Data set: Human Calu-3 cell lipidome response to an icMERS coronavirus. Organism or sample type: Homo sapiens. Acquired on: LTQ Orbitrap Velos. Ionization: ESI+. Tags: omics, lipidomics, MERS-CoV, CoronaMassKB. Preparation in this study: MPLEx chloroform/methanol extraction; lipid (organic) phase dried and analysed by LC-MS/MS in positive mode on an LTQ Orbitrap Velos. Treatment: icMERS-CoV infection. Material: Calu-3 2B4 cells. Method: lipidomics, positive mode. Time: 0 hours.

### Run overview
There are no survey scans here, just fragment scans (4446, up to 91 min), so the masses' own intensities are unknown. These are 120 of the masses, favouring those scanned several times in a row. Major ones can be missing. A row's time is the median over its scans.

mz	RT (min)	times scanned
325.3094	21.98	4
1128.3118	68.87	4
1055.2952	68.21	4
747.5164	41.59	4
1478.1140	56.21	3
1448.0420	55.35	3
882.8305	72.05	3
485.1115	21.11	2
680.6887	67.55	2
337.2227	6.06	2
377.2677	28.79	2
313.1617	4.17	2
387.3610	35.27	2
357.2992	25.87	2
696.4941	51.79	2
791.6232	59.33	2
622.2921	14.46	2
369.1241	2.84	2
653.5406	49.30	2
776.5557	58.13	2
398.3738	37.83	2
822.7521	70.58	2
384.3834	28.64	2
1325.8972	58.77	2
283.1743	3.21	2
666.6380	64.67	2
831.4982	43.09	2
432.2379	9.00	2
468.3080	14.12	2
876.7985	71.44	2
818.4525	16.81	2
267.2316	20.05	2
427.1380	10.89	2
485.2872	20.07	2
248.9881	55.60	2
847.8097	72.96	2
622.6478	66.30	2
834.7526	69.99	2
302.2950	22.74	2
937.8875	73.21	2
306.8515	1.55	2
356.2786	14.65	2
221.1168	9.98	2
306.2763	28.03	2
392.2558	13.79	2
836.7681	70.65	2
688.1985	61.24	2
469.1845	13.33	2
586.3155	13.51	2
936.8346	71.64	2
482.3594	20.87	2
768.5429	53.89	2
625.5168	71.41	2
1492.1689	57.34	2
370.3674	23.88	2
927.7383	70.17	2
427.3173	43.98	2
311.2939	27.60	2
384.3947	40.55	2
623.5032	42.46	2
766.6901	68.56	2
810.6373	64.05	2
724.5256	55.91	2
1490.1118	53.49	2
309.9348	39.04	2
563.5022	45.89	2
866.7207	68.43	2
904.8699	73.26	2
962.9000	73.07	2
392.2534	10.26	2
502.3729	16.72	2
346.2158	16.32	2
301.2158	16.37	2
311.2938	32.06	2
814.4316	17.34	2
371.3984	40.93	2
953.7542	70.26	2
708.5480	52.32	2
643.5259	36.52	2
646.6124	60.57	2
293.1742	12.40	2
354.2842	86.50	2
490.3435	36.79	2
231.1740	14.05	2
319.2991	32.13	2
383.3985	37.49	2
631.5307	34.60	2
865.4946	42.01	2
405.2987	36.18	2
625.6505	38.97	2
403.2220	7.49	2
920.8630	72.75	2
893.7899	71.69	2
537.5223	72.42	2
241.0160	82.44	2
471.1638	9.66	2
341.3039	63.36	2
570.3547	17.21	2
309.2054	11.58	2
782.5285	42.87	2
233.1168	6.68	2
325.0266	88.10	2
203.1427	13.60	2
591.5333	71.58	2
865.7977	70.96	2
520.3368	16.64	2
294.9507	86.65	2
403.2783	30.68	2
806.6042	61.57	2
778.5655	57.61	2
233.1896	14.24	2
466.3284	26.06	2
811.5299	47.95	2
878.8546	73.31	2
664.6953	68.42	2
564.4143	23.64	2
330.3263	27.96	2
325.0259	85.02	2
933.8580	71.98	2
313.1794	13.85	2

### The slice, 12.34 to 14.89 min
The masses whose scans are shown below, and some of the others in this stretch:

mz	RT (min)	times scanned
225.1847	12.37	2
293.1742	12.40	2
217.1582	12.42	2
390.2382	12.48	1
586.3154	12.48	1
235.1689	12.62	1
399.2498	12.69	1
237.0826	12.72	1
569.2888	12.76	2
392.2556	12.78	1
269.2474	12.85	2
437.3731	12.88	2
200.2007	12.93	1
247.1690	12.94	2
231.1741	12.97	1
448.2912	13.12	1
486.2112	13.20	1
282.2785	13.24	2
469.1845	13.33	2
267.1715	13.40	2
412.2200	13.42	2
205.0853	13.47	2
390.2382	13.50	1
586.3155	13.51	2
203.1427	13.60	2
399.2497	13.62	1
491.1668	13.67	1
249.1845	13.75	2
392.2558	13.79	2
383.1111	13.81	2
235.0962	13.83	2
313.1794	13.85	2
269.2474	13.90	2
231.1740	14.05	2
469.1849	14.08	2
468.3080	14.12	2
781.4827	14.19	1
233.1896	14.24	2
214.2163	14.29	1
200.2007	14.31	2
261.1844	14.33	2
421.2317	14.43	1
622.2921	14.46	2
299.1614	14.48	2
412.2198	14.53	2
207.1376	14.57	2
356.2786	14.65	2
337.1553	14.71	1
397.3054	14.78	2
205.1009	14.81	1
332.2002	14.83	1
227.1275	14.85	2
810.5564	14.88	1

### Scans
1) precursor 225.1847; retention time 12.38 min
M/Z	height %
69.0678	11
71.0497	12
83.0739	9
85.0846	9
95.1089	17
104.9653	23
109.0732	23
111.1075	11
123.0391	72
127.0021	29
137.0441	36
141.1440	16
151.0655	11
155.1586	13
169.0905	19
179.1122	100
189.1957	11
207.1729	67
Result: Composition C14H25O2+; not identified further. This scan alone may not settle the call. Much of the strong signal is not assigned to this ion.

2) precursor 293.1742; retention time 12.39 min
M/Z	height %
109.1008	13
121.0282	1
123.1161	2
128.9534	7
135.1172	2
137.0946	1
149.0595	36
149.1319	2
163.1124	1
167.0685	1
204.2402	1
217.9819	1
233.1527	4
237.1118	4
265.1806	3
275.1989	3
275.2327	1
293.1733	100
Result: Composition C17H25O4+; not identified further.
Fragment ions:
  293.1733 C17H25O4+ (precursor)
  237.1118 C13H17O4+ (loss of C4H8)
  233.1527 C15H21O2+ (loss of C2H4O2)
  149.1319 C11H17+
  149.0595 C9H9O2+
  135.1172 C10H15+
  123.1161 C9H15+
  109.1008 C8H13+

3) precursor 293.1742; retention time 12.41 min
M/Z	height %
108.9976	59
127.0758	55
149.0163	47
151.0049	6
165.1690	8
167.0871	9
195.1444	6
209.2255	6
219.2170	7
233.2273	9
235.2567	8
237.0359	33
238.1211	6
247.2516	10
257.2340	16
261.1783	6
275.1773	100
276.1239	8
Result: Ion formula probably C17H25O4+. Much of the strong signal is not assigned to this ion.

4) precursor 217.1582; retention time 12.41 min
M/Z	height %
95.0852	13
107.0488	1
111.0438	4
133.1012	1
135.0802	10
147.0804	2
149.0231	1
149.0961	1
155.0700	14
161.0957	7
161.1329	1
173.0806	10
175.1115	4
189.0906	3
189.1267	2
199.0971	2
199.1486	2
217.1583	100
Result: Composition C15H21O+; not identified further.
Fragment ions:
  217.1583 C15H21O+ (precursor)
  199.1486 C15H19+ (loss of H2O)
  189.1267 C13H17O+ (loss of C2H4)
  175.1115 C12H15O+ (loss of C3H6)
  161.1329 C12H17+ (loss of C3H4O)
  161.0957 C11H13O+ (loss of C4H8)
  149.0961 C10H13O+ (loss of C5H8)
  147.0804 C10H11O+ (loss of C5H10)
  135.0802 C9H11O+ (loss of C6H10)
  133.1012 C10H13+ (loss of C5H8O)
  107.0488 C7H7O+
  95.0852 C7H11+

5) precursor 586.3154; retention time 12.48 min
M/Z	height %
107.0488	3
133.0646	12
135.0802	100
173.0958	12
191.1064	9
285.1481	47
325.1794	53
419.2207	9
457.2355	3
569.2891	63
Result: [M+NH4]+ of C36H40O6; a weak lead is CC(C)(c1ccc(O)cc1)c1ccc(OCC(O)COc2ccc(C(C)(C)c3ccc(OCC4CO4)cc3)cc2)cc1 or something close to it. Likely class: Benzene and substituted derivatives.
Structure candidates for C36H40O6 [M+NH4]+, most likely first:
  CC(C)(c1ccc(O)cc1)c1ccc(OCC(O)COc2ccc(C(C)(C)c3ccc(OCC4CO4)cc3)cc2)cc1 0.39
  CC1(C)c2ccc(cc2)OCC(O)COc2ccc(cc2)C(C)(C)c2ccc(cc2)OCC(O)COc2ccc1cc2 0.32
  other 0.29
Fragment ions:
  569.2891 C36H41O6+ (loss of NH3)
  419.2207 C27H31O4+
  325.1794 C21H25O3+
  285.1481 C18H21O3+
  191.1064 C12H15O2+
  173.0958 C12H13O+
  135.0802 C9H11O+
  133.0646 C9H9O+

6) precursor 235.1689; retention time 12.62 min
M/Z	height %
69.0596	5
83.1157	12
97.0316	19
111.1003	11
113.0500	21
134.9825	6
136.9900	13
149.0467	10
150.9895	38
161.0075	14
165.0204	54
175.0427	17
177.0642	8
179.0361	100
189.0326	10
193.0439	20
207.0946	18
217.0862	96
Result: Composition C15H23O2+; not identified further. This scan alone may not settle the call. Much of the strong signal is not assigned to this ion.

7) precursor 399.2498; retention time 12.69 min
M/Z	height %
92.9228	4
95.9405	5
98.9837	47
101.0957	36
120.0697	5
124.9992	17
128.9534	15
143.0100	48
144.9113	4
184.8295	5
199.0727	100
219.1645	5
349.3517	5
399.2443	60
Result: [M+H]+ of C18H39O7P, probably Tri(butoxyethyl)phosphate, CCCCOCCOP(=O)(OCCOCCCC)OCCOCCCC.
Structure candidates for C18H39O7P [M+H]+, most likely first:
  Tri(butoxyethyl)phosphate, CCCCOCCOP(=O)(OCCOCCCC)OCCOCCCC 0.84
  other 0.16
Fragment ions:
  199.0727 C6H16O5P+
  143.0100 C2H8O5P+
  124.9992 C2H6O4P+
  101.0957 C6H13O+ from *CCOCCCC
  98.9837 H4O4P+

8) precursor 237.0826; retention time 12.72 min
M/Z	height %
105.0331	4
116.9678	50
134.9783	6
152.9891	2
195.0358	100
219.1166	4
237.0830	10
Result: Likely inorganic or metal-containing ion.

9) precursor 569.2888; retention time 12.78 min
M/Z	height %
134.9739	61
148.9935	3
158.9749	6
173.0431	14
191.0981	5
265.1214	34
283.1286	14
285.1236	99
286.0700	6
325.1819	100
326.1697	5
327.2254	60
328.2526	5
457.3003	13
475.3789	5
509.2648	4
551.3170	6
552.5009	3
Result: Ion formula probably C36H41O6+. This scan alone may not settle the call. Much of the strong signal is not assigned to this ion.

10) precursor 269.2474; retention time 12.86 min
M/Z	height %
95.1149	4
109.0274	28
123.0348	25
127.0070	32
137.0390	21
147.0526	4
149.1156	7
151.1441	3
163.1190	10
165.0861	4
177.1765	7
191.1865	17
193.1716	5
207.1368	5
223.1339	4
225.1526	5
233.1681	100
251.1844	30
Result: Composition C17H33O2+; not identified further. This scan alone may not settle the call. Much of the strong signal is not assigned to this ion.

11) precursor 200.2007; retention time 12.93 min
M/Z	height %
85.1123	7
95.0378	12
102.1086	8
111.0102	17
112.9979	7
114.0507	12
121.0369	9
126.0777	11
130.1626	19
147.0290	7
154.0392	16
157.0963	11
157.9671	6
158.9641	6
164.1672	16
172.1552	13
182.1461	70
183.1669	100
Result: Ion formula probably C12H26NO+.

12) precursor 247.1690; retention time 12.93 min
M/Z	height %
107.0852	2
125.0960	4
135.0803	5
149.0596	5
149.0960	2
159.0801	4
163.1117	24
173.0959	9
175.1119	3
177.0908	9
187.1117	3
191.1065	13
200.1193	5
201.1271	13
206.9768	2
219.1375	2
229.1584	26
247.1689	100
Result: Ion C16H23O2+, likely [M+H]+ of C16H22O2; structure open.
Fragment ions:
  247.1689 C16H23O2+ (precursor)
  229.1584 C16H21O+ (loss of H2O)
  219.1375 C14H19O2+ (loss of C2H4)
  201.1271 C14H17O+ (loss of C2H6O)
  200.1193 C14H16O+•
  191.1065 C12H15O2+ (loss of C4H8)
  187.1117 C13H15O+ (loss of C3H8O)
  177.0908 C11H13O2+ (loss of C5H10)
  175.1119 C12H15O+ (loss of C4H8O)
  173.0959 C12H13O+ (loss of C4H10O)
  163.1117 C11H15O+ (loss of C5H8O)
  159.0801 C11H11O+ (loss of C5H12O)
  149.0960 C10H13O+ (loss of C6H10O)
  149.0596 C9H9O2+ (loss of C7H14)
  135.0803 C9H11O+
  125.0960 C8H13O+
  107.0852 C8H11+

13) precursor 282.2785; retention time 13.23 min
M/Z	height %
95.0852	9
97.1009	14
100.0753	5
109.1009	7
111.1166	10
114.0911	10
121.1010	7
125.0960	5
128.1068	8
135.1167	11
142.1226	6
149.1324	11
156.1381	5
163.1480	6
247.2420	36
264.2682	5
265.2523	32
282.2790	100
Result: FA 18:1 amide, C18H35NO, [M+H]+ (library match). (fatty acid amide).
Fragment ions:
  282.2790 C18H36NO+ (precursor)
  265.2523 C18H33O+ (loss of NH3)
  247.2420 C18H31+ (loss of H2O + NH3)
  156.1381 C9H18NO+
  149.1324 C11H17+
  142.1226 C8H16NO+
  135.1167 C10H15+
  128.1068 C7H14NO+
  125.0960 C8H13O+
  121.1010 C9H13+
  114.0911 C6H12NO+
  111.1166 C8H15+
  109.1009 C8H13+
  100.0753 C5H10NO+
  97.1009 C7H13+
  95.0852 C7H11+

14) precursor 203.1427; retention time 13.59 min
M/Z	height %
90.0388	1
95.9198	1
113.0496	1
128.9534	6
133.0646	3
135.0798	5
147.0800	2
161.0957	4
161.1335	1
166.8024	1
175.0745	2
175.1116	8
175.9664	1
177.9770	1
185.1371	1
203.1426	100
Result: Ion formula probably C14H19O+.
Fragment ions:
  203.1426 C14H19O+ (precursor)
  175.1116 C12H15O+ (loss of C2H4)
  161.0957 C11H13O+ (loss of C3H6)
  147.0800 C10H11O+ (loss of C4H8)
  135.0798 C9H11O+ (loss of C5H8)
  133.0646 C9H9O+ (loss of C5H10)

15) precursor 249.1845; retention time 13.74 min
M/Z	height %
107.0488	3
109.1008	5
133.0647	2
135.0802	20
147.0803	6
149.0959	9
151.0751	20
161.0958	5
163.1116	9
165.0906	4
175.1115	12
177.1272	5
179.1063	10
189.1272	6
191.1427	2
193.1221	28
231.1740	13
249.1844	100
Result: Composition C16H25O2+; not identified further.
Fragment ions:
  249.1844 C16H25O2+ (precursor)
  231.1740 C16H23O+ (loss of H2O)
  193.1221 C12H17O2+ (loss of C4H8)
  191.1427 C13H19O+ (loss of C3H6O)
  189.1272 C13H17O+ (loss of C3H8O)
  179.1063 C11H15O2+ (loss of C5H10)
  177.1272 C12H17O+ (loss of C4H8O)
  175.1115 C12H15O+ (loss of C4H10O)
  165.0906 C10H13O2+ (loss of C6H12)
  163.1116 C11H15O+ (loss of C5H10O)
  161.0958 C11H13O+ (loss of C5H12O)
  151.0751 C9H11O2+ (loss of C7H14)
  149.0959 C10H13O+
  147.0803 C10H11O+
  135.0802 C9H11O+
  133.0647 C9H9O+
  109.1008 C8H13+
  107.0488 C7H7O+

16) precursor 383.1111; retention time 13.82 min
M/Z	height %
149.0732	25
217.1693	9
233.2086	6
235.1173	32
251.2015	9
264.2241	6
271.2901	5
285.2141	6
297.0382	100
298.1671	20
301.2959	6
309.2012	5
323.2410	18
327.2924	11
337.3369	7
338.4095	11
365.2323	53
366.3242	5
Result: Ion formula probably C21H19O7+.

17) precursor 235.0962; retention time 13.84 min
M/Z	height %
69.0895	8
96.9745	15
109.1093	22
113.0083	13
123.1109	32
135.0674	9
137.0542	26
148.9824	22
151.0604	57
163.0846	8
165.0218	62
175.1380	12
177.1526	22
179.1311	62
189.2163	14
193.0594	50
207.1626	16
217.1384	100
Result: Ion formula probably C13H15O4+. This scan alone may not settle the call. Much of the strong signal is not assigned to this ion.

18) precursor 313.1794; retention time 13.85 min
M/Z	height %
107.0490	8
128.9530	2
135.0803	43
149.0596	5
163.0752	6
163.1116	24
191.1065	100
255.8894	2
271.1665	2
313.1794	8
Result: Composition C20H25O3+; not identified further.
Fragment ions:
  313.1794 C20H25O3+ (precursor)
  191.1065 C12H15O2+
  163.1116 C11H15O+
  163.0752 C10H11O2+
  149.0596 C9H9O2+
  135.0803 C9H11O+
  107.0490 C7H7O+

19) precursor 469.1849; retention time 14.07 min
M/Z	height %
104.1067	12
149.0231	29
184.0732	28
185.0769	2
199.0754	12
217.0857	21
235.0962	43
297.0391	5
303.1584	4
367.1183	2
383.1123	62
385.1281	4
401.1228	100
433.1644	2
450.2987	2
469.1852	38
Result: Ion formula probably C26H29O8+.
Structure candidates for C26H28O8 [M+H]+, most likely first:
  CC1(C)COC(=O)c2ccc(cc2)C(=O)OCC(C)(C)COC(=O)c2ccc(cc2)C(=O)OC1 0.27
  CC1(C)COC(=O)c2cccc(c2)C(=O)OCC(C)(C)COC(=O)c2cccc(c2)C(=O)OC1 0.18
  CC1(C)COC(=O)c2ccccc2C(=O)OCC(C)(C)COC(=O)c2ccccc2C(=O)OC1 0.11
  O=C1OCCCCCOC(=O)c2ccc(cc2)C(=O)OCCCCCOC(=O)c2ccc1cc2 0.09
  other 0.35
Fragment ions:
  469.1852 C26H29O8+ (precursor)
  401.1228 C21H21O8+ (loss of C5H8)
  385.1281 C21H21O7+ (loss of C5H8O)
  383.1123 C21H19O7+ (loss of C5H10O)
  303.1584 C18H23O4+
  297.0391 C16H9O6+
  235.0962 C13H15O4+
  217.0857 C13H13O3+
  199.0754 C13H11O2+
  149.0231 C8H5O3+

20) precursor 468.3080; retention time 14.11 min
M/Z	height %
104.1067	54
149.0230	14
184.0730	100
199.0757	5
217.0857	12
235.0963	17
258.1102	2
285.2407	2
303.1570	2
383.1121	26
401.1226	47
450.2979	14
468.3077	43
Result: LPC 14:0, C22H46NO7P, [M+H]+; lysophosphatidylcholine by its class-specific fragments. Branching and the place of the chain on the backbone are not determined.
Fragment ions:
  468.3077 C22H47NO7P+ (precursor)
  450.2979 C22H45NO6P+ (loss of H2O)
  235.0963 C13H15O4+
  217.0857 C13H13O3+
  199.0757 C13H11O2+
  184.0730 C5H15NO4P+
  149.0230 C8H5O3+
  104.1067 C5H14NO+

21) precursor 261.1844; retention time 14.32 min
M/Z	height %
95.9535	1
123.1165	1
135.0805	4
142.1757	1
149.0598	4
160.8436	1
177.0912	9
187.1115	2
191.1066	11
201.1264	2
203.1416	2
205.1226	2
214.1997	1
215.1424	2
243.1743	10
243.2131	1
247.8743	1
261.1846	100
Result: Composition C17H25O2+; not identified further.
Fragment ions:
  261.1846 C17H25O2+ (precursor)
  243.1743 C17H23O+ (loss of H2O)
  215.1424 C15H19O+ (loss of C2H6O)
  205.1226 C13H17O2+ (loss of C4H8)
  201.1264 C14H17O+ (loss of C3H8O)
  191.1066 C12H15O2+ (loss of C5H10)
  187.1115 C13H15O+ (loss of C4H10O)
  177.0912 C11H13O2+ (loss of C6H12)
  149.0598 C9H9O2+
  135.0805 C9H11O+
  123.1165 C9H15+

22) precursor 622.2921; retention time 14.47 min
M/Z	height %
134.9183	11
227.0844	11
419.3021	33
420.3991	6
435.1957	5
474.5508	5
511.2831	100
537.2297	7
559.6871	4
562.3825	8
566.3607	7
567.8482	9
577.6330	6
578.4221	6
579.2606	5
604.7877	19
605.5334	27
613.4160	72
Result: Composition C36H45ClNO6+; not identified further. This scan alone may not settle the call.

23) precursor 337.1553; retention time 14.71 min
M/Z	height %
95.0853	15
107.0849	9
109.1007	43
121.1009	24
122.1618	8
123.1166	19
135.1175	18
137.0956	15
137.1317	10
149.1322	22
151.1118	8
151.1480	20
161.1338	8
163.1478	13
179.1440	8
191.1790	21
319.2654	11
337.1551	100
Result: Low-mass fragments fit 163.1478 C12H19+, 151.1480 C11H19+, 151.1118 C10H15O+, 149.1322 C11H17+, 137.1317 C10H17+, 137.0956 C9H13O+, 123.1166 C9H15+, 121.1009 C9H13+, 109.1007 C8H13+, 107.0849 C8H11+, 95.0853 C7H11+.

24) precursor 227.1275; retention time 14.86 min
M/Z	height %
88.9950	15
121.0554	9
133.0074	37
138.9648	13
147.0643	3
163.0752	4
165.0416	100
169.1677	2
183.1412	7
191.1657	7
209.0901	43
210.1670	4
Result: Composition C12H19O4+; not identified further. This scan alone may not settle the call. Much of the strong signal is not assigned to this ion.

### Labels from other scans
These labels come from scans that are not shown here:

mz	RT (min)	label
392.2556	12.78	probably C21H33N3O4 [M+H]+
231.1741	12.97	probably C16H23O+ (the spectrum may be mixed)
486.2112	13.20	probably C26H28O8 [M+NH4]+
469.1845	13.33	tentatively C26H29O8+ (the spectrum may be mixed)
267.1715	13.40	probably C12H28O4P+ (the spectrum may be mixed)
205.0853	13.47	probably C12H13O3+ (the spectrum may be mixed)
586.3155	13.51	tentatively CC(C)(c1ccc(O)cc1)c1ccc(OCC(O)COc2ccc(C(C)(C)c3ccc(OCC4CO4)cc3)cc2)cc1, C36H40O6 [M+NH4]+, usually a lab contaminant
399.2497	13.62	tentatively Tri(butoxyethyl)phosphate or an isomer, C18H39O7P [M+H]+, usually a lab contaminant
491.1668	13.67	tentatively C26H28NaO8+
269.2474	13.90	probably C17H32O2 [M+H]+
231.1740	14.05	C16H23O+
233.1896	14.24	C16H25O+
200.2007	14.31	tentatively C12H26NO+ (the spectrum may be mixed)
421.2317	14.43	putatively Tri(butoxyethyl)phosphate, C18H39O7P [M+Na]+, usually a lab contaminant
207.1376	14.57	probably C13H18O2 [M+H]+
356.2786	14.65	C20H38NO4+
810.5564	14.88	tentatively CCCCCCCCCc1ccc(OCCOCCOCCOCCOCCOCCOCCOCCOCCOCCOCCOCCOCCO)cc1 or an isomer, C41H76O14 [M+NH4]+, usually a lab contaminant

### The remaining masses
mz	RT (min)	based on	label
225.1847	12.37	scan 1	probably C14H25O2+ (the spectrum may be mixed)
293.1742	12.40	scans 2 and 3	C17H25O4+
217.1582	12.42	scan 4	C15H21O+
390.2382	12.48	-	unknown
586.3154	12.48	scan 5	tentatively CC(C)(c1ccc(O)cc1)c1ccc(OCC(O)COc2ccc(C(C)(C)c3ccc(OCC4CO4)cc3)cc2)cc1 or an isomer, C36H40O6 [M+NH4]+, usually a lab contaminant
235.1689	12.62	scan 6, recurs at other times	probably C15H23O2+ (the spectrum may be mixed) (perhaps background, or a peak's tail)
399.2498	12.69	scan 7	likely Tri(butoxyethyl)phosphate, C18H39O7P [M+H]+, usually a lab contaminant
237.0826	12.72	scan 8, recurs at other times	probably an inorganic or metal-containing ion (perhaps background, or a peak's tail)
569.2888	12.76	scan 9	tentatively C36H41O6+ (the spectrum may be mixed)
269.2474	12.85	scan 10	probably C17H33O2+ (the spectrum may be mixed)
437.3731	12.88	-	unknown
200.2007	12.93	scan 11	tentatively C12H26NO+
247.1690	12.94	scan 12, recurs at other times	probably C16H22O2 [M+H]+ (perhaps background, or a peak's tail)
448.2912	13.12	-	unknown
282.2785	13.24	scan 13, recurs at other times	putatively FA 18:1 amide, C18H35NO [M+H]+, usually a lab contaminant (perhaps background, or a peak's tail)
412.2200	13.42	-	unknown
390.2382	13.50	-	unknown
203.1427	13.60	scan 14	tentatively C14H19O+
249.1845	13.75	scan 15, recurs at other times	C16H25O2+ (perhaps background, or a peak's tail)
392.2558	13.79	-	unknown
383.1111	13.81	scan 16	tentatively C21H19O7+
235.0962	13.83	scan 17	tentatively C13H15O4+ (the spectrum may be mixed)
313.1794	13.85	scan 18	C20H25O3+
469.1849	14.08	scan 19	tentatively C26H29O8+
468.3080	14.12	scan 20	LPC 14:0, C22H46NO7P [M+H]+
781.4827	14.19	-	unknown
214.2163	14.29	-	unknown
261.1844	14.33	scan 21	C17H25O2+
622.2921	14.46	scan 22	probably C36H45ClNO6+
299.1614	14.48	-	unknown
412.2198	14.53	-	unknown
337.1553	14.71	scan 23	unknown
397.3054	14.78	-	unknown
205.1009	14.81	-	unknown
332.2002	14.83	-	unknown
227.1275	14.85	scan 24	probably C12H19O4+ (the spectrum may be mixed)